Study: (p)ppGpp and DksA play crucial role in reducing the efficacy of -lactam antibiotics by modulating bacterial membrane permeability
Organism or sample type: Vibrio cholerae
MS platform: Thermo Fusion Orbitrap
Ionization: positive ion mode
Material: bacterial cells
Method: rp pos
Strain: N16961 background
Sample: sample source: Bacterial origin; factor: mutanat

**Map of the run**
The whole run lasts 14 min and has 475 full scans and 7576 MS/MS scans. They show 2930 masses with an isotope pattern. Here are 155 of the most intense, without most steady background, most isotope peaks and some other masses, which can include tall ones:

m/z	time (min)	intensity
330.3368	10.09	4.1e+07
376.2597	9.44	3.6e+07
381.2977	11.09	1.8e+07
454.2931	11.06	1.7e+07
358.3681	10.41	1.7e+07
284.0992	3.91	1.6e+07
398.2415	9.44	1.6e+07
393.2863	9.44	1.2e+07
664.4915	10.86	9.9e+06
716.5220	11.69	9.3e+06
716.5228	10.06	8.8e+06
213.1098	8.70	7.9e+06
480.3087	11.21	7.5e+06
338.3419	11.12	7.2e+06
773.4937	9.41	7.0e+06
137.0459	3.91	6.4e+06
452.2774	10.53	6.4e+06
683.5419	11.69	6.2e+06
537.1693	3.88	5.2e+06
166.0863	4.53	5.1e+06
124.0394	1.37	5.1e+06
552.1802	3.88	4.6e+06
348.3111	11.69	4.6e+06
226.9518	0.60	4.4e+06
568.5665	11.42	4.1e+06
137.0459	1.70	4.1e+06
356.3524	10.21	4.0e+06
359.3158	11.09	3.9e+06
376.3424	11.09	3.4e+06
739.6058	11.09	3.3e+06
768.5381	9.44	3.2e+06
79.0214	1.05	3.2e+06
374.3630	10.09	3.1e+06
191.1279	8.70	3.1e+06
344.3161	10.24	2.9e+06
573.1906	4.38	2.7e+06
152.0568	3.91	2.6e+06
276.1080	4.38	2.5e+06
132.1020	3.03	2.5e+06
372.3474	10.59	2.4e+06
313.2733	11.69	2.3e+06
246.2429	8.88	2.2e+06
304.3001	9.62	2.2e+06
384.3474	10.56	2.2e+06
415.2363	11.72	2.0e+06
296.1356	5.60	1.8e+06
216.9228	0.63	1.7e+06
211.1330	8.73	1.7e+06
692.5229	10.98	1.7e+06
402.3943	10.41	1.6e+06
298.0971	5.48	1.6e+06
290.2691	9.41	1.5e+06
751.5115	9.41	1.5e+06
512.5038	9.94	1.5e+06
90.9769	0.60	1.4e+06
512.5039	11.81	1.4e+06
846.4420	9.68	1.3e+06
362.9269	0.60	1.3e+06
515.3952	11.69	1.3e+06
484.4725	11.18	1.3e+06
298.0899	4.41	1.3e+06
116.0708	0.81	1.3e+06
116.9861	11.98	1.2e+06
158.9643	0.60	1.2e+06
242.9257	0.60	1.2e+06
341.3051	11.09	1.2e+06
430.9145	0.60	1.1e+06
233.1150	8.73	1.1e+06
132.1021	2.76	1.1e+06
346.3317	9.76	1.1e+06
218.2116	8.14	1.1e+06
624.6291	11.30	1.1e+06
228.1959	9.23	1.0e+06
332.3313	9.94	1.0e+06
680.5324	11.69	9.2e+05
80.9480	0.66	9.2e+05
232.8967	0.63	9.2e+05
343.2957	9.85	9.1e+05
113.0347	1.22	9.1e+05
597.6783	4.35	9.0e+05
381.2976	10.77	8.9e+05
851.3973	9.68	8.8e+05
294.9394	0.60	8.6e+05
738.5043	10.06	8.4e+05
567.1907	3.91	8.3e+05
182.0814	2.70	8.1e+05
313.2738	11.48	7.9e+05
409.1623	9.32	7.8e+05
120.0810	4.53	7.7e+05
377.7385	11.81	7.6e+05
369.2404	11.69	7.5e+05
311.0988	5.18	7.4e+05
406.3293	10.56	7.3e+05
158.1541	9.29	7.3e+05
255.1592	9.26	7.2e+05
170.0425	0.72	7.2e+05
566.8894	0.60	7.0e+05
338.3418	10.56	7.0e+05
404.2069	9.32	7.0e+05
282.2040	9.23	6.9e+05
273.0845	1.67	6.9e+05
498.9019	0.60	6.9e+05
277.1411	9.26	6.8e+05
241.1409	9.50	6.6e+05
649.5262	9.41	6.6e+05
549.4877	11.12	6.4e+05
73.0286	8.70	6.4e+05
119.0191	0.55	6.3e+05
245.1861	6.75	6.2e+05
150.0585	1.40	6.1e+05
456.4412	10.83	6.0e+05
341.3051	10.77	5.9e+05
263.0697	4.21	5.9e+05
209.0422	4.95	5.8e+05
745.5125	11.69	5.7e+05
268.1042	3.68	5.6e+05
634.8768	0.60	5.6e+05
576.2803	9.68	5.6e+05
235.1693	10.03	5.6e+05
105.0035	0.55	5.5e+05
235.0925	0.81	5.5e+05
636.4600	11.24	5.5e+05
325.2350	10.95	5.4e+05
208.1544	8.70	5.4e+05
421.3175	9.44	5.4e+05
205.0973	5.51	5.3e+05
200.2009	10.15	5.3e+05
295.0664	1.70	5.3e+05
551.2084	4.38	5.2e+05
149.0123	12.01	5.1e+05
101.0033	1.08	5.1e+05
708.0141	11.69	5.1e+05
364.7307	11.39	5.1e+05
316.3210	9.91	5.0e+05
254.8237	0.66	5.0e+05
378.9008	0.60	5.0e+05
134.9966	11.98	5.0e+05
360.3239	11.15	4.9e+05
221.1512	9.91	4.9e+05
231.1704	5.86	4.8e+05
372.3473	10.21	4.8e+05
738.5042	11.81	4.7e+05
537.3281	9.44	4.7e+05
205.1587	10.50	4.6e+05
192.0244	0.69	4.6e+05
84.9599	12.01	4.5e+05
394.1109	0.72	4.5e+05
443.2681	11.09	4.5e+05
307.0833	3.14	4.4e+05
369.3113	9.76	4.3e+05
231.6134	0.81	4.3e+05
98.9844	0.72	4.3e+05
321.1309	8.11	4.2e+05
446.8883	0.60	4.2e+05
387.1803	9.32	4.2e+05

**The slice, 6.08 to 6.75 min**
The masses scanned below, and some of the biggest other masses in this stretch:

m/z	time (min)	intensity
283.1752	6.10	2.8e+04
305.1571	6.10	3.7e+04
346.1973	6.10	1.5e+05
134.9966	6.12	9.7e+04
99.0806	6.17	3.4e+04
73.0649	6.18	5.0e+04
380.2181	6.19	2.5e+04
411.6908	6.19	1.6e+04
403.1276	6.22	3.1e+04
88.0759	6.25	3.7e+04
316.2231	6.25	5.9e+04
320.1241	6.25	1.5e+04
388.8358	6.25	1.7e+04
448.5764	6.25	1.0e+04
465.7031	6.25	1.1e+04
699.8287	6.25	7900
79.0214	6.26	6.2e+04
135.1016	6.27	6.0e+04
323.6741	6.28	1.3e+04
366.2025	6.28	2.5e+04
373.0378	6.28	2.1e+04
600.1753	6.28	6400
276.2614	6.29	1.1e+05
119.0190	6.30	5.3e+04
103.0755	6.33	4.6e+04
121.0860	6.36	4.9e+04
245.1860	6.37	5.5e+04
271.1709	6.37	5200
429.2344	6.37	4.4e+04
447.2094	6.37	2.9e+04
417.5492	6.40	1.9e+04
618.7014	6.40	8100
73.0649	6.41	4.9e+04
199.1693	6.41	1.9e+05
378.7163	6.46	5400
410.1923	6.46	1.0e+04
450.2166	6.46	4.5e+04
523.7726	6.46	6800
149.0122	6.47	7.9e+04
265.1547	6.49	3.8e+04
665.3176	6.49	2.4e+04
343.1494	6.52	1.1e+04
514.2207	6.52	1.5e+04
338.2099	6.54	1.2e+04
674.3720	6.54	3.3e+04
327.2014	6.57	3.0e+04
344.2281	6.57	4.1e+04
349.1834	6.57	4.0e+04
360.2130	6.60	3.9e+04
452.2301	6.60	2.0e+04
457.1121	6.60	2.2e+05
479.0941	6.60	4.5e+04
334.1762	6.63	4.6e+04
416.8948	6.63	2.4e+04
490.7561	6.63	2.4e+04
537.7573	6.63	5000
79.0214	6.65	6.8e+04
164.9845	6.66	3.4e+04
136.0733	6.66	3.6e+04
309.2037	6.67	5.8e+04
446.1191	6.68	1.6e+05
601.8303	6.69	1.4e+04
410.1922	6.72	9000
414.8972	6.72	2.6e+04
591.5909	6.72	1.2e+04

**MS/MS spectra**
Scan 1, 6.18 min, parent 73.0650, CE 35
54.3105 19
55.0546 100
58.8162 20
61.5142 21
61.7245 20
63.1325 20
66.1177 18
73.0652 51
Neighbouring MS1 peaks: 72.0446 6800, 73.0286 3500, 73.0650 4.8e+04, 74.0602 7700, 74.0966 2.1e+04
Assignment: Ion formula C4H9O+; adduct and structure open. This scan alone may not settle the call.

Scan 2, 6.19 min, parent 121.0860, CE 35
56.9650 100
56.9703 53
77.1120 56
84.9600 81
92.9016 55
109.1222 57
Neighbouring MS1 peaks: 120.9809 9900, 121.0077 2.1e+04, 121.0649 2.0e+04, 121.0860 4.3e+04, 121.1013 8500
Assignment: Likely formula C5H12O3 ([M+H]+, ion C5H13O3+). Some main peaks are unassigned, so the spectrum may be mixed. The spectrum may be mixed.

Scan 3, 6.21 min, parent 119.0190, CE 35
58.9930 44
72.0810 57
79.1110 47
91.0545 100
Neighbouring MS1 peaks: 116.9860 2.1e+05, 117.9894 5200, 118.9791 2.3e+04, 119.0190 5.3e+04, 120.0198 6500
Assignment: Probably not a sample metabolite as such: magnesium adduct ion, MgC2H7O4+. This scan alone may not settle the call.

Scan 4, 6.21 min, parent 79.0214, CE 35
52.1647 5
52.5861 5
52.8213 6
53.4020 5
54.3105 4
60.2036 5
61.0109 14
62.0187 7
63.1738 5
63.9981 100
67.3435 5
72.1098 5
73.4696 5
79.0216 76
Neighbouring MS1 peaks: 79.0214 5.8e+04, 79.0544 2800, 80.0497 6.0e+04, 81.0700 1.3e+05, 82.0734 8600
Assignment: [M+H]+ of C2H6OS: Dimethyl sulfoxide, C[S+](C)[O-].
Assigned peaks:
  61.0109 = C2H5S+ (loss of H2O)
  79.0216 = precursor
Structure candidates for C2H6OS [M+H]+, most likely first:
  0.90 Dimethyl sulfoxide, C[S+](C)[O-]
  0.10 not listed

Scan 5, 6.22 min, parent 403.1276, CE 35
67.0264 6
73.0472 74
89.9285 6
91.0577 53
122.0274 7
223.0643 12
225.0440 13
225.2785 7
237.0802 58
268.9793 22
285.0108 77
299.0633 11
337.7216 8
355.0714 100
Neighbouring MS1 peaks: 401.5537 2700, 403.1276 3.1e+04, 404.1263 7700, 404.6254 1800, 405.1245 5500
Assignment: Reads as siloxane background ion.

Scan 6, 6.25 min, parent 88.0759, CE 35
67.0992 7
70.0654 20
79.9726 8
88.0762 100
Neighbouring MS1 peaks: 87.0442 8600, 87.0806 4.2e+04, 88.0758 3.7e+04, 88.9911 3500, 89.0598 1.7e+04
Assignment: Likely formula C4H9NO ([M+H]+, ion C4H10NO+).
Assigned peaks:
  70.0654 = C4H8N+ (loss of H2O)
  88.0762 = precursor
Structure candidates for C4H9NO [M+H]+, most likely first:
  0.16 2-(1-Aziridinyl)ethanol, OCCN1CC1
  0.05 2-aminobut-3-en-2-ol, C=CC(C)(N)O
  0.05 (1-methylaziridin-2-yl)methanol, CN1CC1CO
  0.74 not listed

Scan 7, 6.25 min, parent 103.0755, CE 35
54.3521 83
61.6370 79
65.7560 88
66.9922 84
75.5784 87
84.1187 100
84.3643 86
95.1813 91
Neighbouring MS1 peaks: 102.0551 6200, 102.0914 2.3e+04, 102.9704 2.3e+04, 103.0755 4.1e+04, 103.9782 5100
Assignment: Best ion formula, uncertain: C5H11O2+. This scan alone may not settle the call. Some main peaks are unassigned, so the spectrum may be mixed.

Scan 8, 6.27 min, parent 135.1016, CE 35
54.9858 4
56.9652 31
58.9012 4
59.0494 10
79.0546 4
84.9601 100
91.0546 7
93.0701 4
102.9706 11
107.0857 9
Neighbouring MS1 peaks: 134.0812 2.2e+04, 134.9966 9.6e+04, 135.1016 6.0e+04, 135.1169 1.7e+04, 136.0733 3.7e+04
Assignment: Best ion formula, uncertain: C6H15O3+. Some main peaks are unassigned, so the spectrum may be mixed. The spectrum may be mixed.

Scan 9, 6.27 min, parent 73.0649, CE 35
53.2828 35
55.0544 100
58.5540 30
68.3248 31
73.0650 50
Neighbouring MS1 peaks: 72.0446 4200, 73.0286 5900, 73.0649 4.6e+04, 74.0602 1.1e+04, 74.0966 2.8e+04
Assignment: Ion formula C4H9O+; adduct and structure open. This scan alone may not settle the call.
Assigned peaks:
  55.0544 = C4H7+ (loss of H2O)
  73.0650 = precursor
Structure candidates for C4H8O [M+H]+, most likely first:
  0.14 2-methylpropanal, CC(C)C=O
  0.08 Butanone, CCC(C)=O
  0.03 Butanal, CCCC=O
  0.75 not listed

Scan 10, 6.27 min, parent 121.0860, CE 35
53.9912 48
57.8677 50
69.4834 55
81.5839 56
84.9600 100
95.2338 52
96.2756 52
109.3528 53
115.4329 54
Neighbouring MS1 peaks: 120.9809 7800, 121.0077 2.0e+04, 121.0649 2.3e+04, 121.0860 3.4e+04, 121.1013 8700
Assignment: Best ion formula, uncertain: C5H13O3+. This scan alone may not settle the call. Some main peaks are unassigned, so the spectrum may be mixed. The spectrum may be mixed.

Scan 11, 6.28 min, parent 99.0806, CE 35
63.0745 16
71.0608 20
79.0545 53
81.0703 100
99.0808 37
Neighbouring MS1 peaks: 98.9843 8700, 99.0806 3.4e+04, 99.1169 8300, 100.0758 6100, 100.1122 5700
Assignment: Likely formula C6H10O ([M+H]+, ion C6H11O+).
Assigned peaks:
  81.0703 = C6H9+ (loss of H2O)
  99.0808 = precursor
Structure candidates for C6H10O [M+H]+, most likely first:
  0.10 Cyclohexanone, O=C1CCCCC1
  0.09 5-Hexenal, C=CCCCC=O
  0.08 5-Hexene-2-one, C=CCCC(C)=O
  0.73 not listed

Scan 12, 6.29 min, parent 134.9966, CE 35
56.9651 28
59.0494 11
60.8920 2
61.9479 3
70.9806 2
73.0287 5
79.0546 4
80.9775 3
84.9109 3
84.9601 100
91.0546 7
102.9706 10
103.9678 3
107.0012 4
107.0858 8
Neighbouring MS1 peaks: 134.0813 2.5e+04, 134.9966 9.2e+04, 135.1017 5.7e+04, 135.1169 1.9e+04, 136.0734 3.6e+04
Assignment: Probably not a sample metabolite as such: calcium adduct ion, CaC2H7O4+. The spectrum may be mixed.

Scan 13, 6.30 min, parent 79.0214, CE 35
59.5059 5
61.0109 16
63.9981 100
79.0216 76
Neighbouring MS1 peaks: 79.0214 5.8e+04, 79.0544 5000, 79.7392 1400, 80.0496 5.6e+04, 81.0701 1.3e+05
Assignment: [M+H]+ of C2H6OS: Dimethyl sulfoxide, C[S+](C)[O-].
Assigned peaks:
  61.0109 = C2H5S+ (loss of H2O)
  79.0216 = precursor
Structure candidates for C2H6OS [M+H]+, most likely first:
  0.90 Dimethyl sulfoxide, C[S+](C)[O-]
  0.10 not listed

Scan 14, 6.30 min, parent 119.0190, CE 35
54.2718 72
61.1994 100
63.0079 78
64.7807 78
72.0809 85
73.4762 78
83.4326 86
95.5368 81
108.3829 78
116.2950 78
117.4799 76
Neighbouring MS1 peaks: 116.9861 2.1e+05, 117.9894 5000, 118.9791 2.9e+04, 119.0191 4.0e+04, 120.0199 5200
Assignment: Probably not a sample metabolite as such: magnesium adduct ion, MgC2H7O4+. This scan alone may not settle the call.

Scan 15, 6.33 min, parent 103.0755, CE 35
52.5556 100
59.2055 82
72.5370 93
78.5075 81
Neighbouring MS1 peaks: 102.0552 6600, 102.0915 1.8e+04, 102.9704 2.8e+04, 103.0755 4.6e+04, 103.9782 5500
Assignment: Best ion formula, uncertain: C5H11O2+. This scan alone may not settle the call. Some main peaks are unassigned, so the spectrum may be mixed.

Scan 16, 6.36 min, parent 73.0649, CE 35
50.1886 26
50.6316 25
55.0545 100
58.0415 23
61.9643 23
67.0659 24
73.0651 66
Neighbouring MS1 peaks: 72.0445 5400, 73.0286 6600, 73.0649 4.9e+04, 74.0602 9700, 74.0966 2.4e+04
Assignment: Best ion formula, uncertain: C4H9O+.
Assigned peaks:
  55.0545 = C4H7+ (loss of H2O)
  73.0651 = precursor
Structure candidates for C4H8O [M+H]+, most likely first:
  0.14 2-methylpropanal, CC(C)C=O
  0.07 Butanone, CCC(C)=O
  0.04 Butanal, CCCC=O
  0.75 not listed

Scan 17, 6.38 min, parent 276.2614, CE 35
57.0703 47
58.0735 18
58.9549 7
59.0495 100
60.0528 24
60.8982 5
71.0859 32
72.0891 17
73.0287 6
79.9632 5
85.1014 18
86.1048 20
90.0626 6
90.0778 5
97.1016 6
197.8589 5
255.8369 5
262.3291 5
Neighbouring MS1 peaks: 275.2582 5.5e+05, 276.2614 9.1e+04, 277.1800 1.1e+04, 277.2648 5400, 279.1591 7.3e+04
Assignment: Likely formula C16H34O3 ([M+H]+, ion C16H35O3+). The selected precursor is its M+1 isotope peak.

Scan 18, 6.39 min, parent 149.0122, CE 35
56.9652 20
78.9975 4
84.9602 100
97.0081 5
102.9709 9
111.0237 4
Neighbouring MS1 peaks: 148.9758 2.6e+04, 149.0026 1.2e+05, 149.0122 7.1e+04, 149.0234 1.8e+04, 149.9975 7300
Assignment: Probably not a sample metabolite as such: calcium adduct ion, CaC3H9O4+. The spectrum may be mixed.

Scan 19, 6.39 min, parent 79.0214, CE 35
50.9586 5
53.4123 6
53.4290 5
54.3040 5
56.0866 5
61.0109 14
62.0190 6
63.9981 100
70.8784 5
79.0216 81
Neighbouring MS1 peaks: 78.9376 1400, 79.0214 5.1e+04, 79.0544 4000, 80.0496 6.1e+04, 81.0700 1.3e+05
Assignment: Likely formula C2H6OS ([M+H]+, ion C2H7OS+). This scan alone may not settle the call.
Assigned peaks:
  61.0109 = C2H5S+ (loss of H2O)
  79.0216 = precursor
Structure candidates for C2H6OS [M+H]+, most likely first:
  0.34 Dimethyl sulfoxide, C[S+](C)[O-]
  0.09 2-Mercaptoethanol, OCCS
  0.03 1-sulfanylethanol, CC(O)S
  0.54 not listed

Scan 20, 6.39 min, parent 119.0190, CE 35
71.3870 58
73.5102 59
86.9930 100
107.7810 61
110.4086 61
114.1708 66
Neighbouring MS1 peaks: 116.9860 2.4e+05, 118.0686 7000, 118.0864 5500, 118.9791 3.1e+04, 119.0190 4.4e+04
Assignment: Probably not a sample metabolite as such: magnesium adduct ion, MgC2H7O4+. This scan alone may not settle the call.

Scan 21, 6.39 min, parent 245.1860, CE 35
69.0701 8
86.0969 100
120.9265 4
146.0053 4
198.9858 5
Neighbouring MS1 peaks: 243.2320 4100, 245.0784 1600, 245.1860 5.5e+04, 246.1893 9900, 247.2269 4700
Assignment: Likely formula C12H24N2O3 ([M+H]+, ion C12H25N2O3+).
Assigned peaks:
  69.0701 = C5H9+ (loss of C7H16N2O3)
  86.0969 = C5H12N+ (loss of C7H13NO3)
Structure candidates for C12H24N2O3 [M+H]+, most likely first:
  0.25 H-Leu-Ile-OH, CCC(C)C(NC(=O)C(N)CC(C)C)C(=O)O
  0.12 Leucylleucine, CC(C)CC(N)C(=O)NC(CC(C)C)C(=O)O
  0.03 H-Ile-Leu-OH, CCC(C)C(N)C(=O)NC(CC(C)C)C(=O)O
  0.60 not listed

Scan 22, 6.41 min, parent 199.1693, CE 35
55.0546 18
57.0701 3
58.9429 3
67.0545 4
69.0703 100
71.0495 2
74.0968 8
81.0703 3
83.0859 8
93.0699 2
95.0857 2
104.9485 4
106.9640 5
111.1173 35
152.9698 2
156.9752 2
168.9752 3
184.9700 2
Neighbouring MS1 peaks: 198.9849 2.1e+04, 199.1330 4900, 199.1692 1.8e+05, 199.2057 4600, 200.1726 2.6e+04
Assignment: Likely formula C12H22O2 ([M+H]+, ion C12H23O2+).
Assigned peaks:
  55.0546 = C4H7+ (loss of C8H16O2)
  67.0545 = C5H7+ (loss of C7H16O2)
  69.0703 = C5H9+ (loss of C7H14O2)
  83.0859 = C6H11+ (loss of C6H12O2)
  111.1173 = C8H15+ (loss of C4H8O2)

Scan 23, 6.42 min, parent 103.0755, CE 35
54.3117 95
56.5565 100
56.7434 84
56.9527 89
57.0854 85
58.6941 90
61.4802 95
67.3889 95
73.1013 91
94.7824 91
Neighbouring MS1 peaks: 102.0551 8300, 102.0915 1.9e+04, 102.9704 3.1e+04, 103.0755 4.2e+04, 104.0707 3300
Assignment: Likely formula C5H10O2 ([M+H]+, ion C5H11O2+). Some main peaks are unassigned, so the spectrum may be mixed.

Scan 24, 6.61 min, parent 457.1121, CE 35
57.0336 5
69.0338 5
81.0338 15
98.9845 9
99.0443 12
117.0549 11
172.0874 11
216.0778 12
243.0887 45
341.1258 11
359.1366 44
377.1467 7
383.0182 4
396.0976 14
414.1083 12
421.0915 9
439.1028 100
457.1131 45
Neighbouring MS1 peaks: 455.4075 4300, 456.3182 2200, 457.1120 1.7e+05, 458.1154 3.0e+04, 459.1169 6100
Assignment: Neutral formula C17H21N4O9P ([M+H]+); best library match flavin mononucleotide, SMILES Cc1cc2nc3c(O)nc(=O)nc-3n(CC(O)C(O)C(O)COP(=O)(O)O)c2cc1C.
Assigned peaks:
  57.0336 = C3H5O+
  69.0338 = C4H5O+
  81.0338 = C5H5O+
  98.9845 = H4O4P+
  99.0443 = C5H7O2+
  117.0549 = C5H9O3+
  172.0874 = C10H10N3+
  216.0778 = C11H10N3O2+
  243.0887 = C12H11N4O2+
  359.1366 = C17H19N4O5+ (loss of H3PO4)
  377.1467 = C17H21N4O6+ (loss of HPO3)
  396.0976 = C16H19N3O7P+ (loss of CH3NO2)
  414.1083 = C16H21N3O8P+ (loss of HNCO)
  421.0915 = C17H18N4O7P+ (loss of 2 H2O)
  439.1028 = C17H20N4O8P+ (loss of H2O)
  457.1131 = precursor

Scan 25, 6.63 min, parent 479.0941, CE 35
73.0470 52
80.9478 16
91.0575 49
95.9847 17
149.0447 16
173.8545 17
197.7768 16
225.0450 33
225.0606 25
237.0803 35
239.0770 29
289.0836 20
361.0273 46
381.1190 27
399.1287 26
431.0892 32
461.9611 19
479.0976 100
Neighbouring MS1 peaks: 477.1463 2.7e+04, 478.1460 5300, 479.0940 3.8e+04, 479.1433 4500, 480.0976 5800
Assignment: Appears at about the same time as scan 24, and together they fit one molecule, C17H21N4O9P, as [M+H]+ there and [M+Na]+ here. The ion is then C17H21N4NaO9P+.

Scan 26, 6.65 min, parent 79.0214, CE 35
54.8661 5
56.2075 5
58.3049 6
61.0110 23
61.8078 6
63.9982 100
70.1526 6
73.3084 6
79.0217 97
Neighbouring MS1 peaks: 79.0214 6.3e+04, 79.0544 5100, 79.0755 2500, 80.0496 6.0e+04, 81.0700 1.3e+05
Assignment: [M+H]+ of C2H6OS: Dimethyl sulfoxide, C[S+](C)[O-].
Assigned peaks:
  61.0110 = C2H5S+ (loss of H2O)
  79.0217 = precursor
Structure candidates for C2H6OS [M+H]+, most likely first:
  0.90 Dimethyl sulfoxide, C[S+](C)[O-]
  0.10 not listed

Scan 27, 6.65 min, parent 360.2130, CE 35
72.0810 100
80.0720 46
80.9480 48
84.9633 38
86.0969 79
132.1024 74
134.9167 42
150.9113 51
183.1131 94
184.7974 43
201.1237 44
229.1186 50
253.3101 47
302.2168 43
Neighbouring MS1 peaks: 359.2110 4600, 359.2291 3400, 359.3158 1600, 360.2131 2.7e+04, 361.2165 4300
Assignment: Best ion formula, uncertain: C16H30N3O6+.
Assigned peaks:
  72.0810 = C4H10N+
  86.0969 = C5H12N+
  132.1024 = C6H14NO2+
  183.1131 = C9H15N2O2+ (loss of C7H15NO4)
  201.1237 = C9H17N2O3+ (loss of C7H13NO3)
  229.1186 = C10H17N2O4+ (loss of C6H13NO2)
Structure candidates for C16H29N3O6 [M+H]+, most likely first:
  0.11 Glu-Val-Ile, CCC(C)C(NC(=O)C(NC(=O)C(N)CCC(=O)O)C(C)C)C(=O)O
  0.11 Glu-Val-Leu, CC(C)CC(NC(=O)C(NC(=O)C(N)CCC(=O)O)C(C)C)C(=O)O
  0.09 Asp-Ile-Leu, CCC(C)C(NC(=O)C(N)CC(=O)O)C(=O)NC(CC(C)C)C(=O)O
  0.07 Asp-Ile-Ile, CCC(C)C(NC(=O)C(NC(=O)C(N)CC(=O)O)C(C)CC)C(=O)O
  0.62 not listed

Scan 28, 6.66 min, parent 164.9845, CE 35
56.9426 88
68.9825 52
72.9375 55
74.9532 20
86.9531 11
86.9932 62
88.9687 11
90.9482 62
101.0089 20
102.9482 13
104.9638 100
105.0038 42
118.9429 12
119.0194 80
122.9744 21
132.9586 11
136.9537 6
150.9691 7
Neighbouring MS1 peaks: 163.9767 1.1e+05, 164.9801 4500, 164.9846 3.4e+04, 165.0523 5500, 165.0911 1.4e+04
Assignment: Reads as inorganic or metal-containing ion. The spectrum may be mixed.

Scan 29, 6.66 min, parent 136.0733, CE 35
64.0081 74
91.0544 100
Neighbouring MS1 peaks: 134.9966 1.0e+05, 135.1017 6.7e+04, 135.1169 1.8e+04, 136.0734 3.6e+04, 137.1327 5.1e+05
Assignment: Ion formula C6H11NNaO+; adduct and structure open. This ion alone may not settle the call. The spectrum may be mixed.

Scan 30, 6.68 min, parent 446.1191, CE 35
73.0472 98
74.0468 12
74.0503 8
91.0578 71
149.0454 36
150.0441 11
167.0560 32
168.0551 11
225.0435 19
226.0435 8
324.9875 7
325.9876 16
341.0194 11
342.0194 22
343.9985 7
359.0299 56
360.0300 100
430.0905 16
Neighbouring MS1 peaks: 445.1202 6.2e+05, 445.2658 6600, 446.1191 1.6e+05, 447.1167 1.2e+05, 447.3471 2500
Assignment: Reads as siloxane background ion.

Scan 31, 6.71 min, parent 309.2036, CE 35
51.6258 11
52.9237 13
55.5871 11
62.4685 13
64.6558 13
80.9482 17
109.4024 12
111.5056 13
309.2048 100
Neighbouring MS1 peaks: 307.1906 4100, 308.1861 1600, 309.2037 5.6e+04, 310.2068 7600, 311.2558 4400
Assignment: Ion formula C16H30NaO4+; adduct and structure open. This ion alone may not settle the call. Some main peaks are unassigned, so the spectrum may be mixed.

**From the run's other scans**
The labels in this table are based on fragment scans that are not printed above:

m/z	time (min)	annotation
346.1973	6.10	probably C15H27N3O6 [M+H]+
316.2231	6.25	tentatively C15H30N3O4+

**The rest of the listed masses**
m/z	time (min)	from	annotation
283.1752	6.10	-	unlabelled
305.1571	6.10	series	likely a PEG-type polymer or detergent, in a series 44.026 Da apart in neutral mass
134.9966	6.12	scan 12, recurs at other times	probably a calcium adduct ion (perhaps background, or a peak's tail)
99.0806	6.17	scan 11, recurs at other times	probably C6H10O [M+H]+ (perhaps background, or a peak's tail)
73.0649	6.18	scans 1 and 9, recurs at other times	probably C4H9O+ (perhaps background, or a peak's tail)
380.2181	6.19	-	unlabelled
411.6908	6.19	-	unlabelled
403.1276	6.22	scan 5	probably a siloxane background ion
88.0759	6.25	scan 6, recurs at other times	probably C4H9NO [M+H]+ (perhaps background, or a peak's tail)
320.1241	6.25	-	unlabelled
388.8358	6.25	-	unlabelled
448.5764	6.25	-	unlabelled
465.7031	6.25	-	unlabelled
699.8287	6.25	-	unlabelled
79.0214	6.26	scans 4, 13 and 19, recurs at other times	Dimethyl sulfoxide, C2H6OS [M+H]+, usually a lab contaminant (perhaps background, or a peak's tail)
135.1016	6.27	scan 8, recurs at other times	tentatively C6H15O3+ (the spectrum may be mixed) (perhaps background, or a peak's tail)
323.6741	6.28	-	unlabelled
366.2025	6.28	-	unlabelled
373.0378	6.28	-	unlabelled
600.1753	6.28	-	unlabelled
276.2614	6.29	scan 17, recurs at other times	perhaps an isotope peak of C16H35O3+ (perhaps background, or a peak's tail)
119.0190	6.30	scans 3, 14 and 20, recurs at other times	probably a magnesium adduct ion (perhaps background, or a peak's tail)
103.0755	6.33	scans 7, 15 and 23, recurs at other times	probably C5H10O2 [M+H]+ (the spectrum may be mixed) (perhaps background, or a peak's tail)
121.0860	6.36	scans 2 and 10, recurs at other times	probably C5H12O3 [M+H]+ (the spectrum may be mixed) (perhaps background, or a peak's tail)
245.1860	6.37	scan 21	probably C12H24N2O3 [M+H]+
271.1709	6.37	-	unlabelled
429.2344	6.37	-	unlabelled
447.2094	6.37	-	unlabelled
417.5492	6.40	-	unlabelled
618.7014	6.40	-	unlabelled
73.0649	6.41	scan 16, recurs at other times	tentatively C4H9O+ (perhaps background, or a peak's tail)
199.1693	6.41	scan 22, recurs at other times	probably C12H22O2 [M+H]+ (perhaps background, or a peak's tail)
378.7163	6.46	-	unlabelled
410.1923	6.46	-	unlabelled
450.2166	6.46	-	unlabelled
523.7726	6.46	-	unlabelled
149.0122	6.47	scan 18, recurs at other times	probably a calcium adduct ion (perhaps background, or a peak's tail)
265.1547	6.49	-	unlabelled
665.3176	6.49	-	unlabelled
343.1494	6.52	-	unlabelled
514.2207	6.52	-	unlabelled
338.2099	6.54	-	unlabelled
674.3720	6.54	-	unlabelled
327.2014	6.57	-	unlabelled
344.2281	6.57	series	likely a PEG-type polymer or detergent, in a series 44.026 Da apart in neutral mass
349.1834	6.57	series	likely a PEG-type polymer or detergent, in a series 44.026 Da apart in neutral mass
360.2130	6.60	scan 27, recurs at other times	tentatively C16H30N3O6+ (perhaps background, or a peak's tail)
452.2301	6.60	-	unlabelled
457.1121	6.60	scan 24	putatively flavin mononucleotide, C17H21N4O9P [M+H]+
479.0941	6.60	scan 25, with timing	probably [M+Na]+ of the molecule that gives 457.1121 (putatively flavin mononucleotide)
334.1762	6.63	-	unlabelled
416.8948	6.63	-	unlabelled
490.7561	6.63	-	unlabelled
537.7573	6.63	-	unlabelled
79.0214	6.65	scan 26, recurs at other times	Dimethyl sulfoxide, C2H6OS [M+H]+, usually a lab contaminant (perhaps background, or a peak's tail)
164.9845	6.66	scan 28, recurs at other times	probably an inorganic or metal-containing ion (perhaps background, or a peak's tail)
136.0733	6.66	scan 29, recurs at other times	probably C6H11NNaO+ (the spectrum may be mixed) (perhaps background, or a peak's tail)
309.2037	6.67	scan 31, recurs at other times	probably C16H30NaO4+ (the spectrum may be mixed) (perhaps background, or a peak's tail)
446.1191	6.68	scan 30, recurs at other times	probably a siloxane background ion (perhaps background, or a peak's tail)
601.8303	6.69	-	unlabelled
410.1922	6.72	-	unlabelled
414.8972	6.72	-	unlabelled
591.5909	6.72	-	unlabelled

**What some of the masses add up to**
- At 6.60 min, 2 masses probably come from one molecule, putatively flavin mononucleotide (C17H21N4O9P): 457.1121 [M+H]+ and 479.0941 [M+Na]+.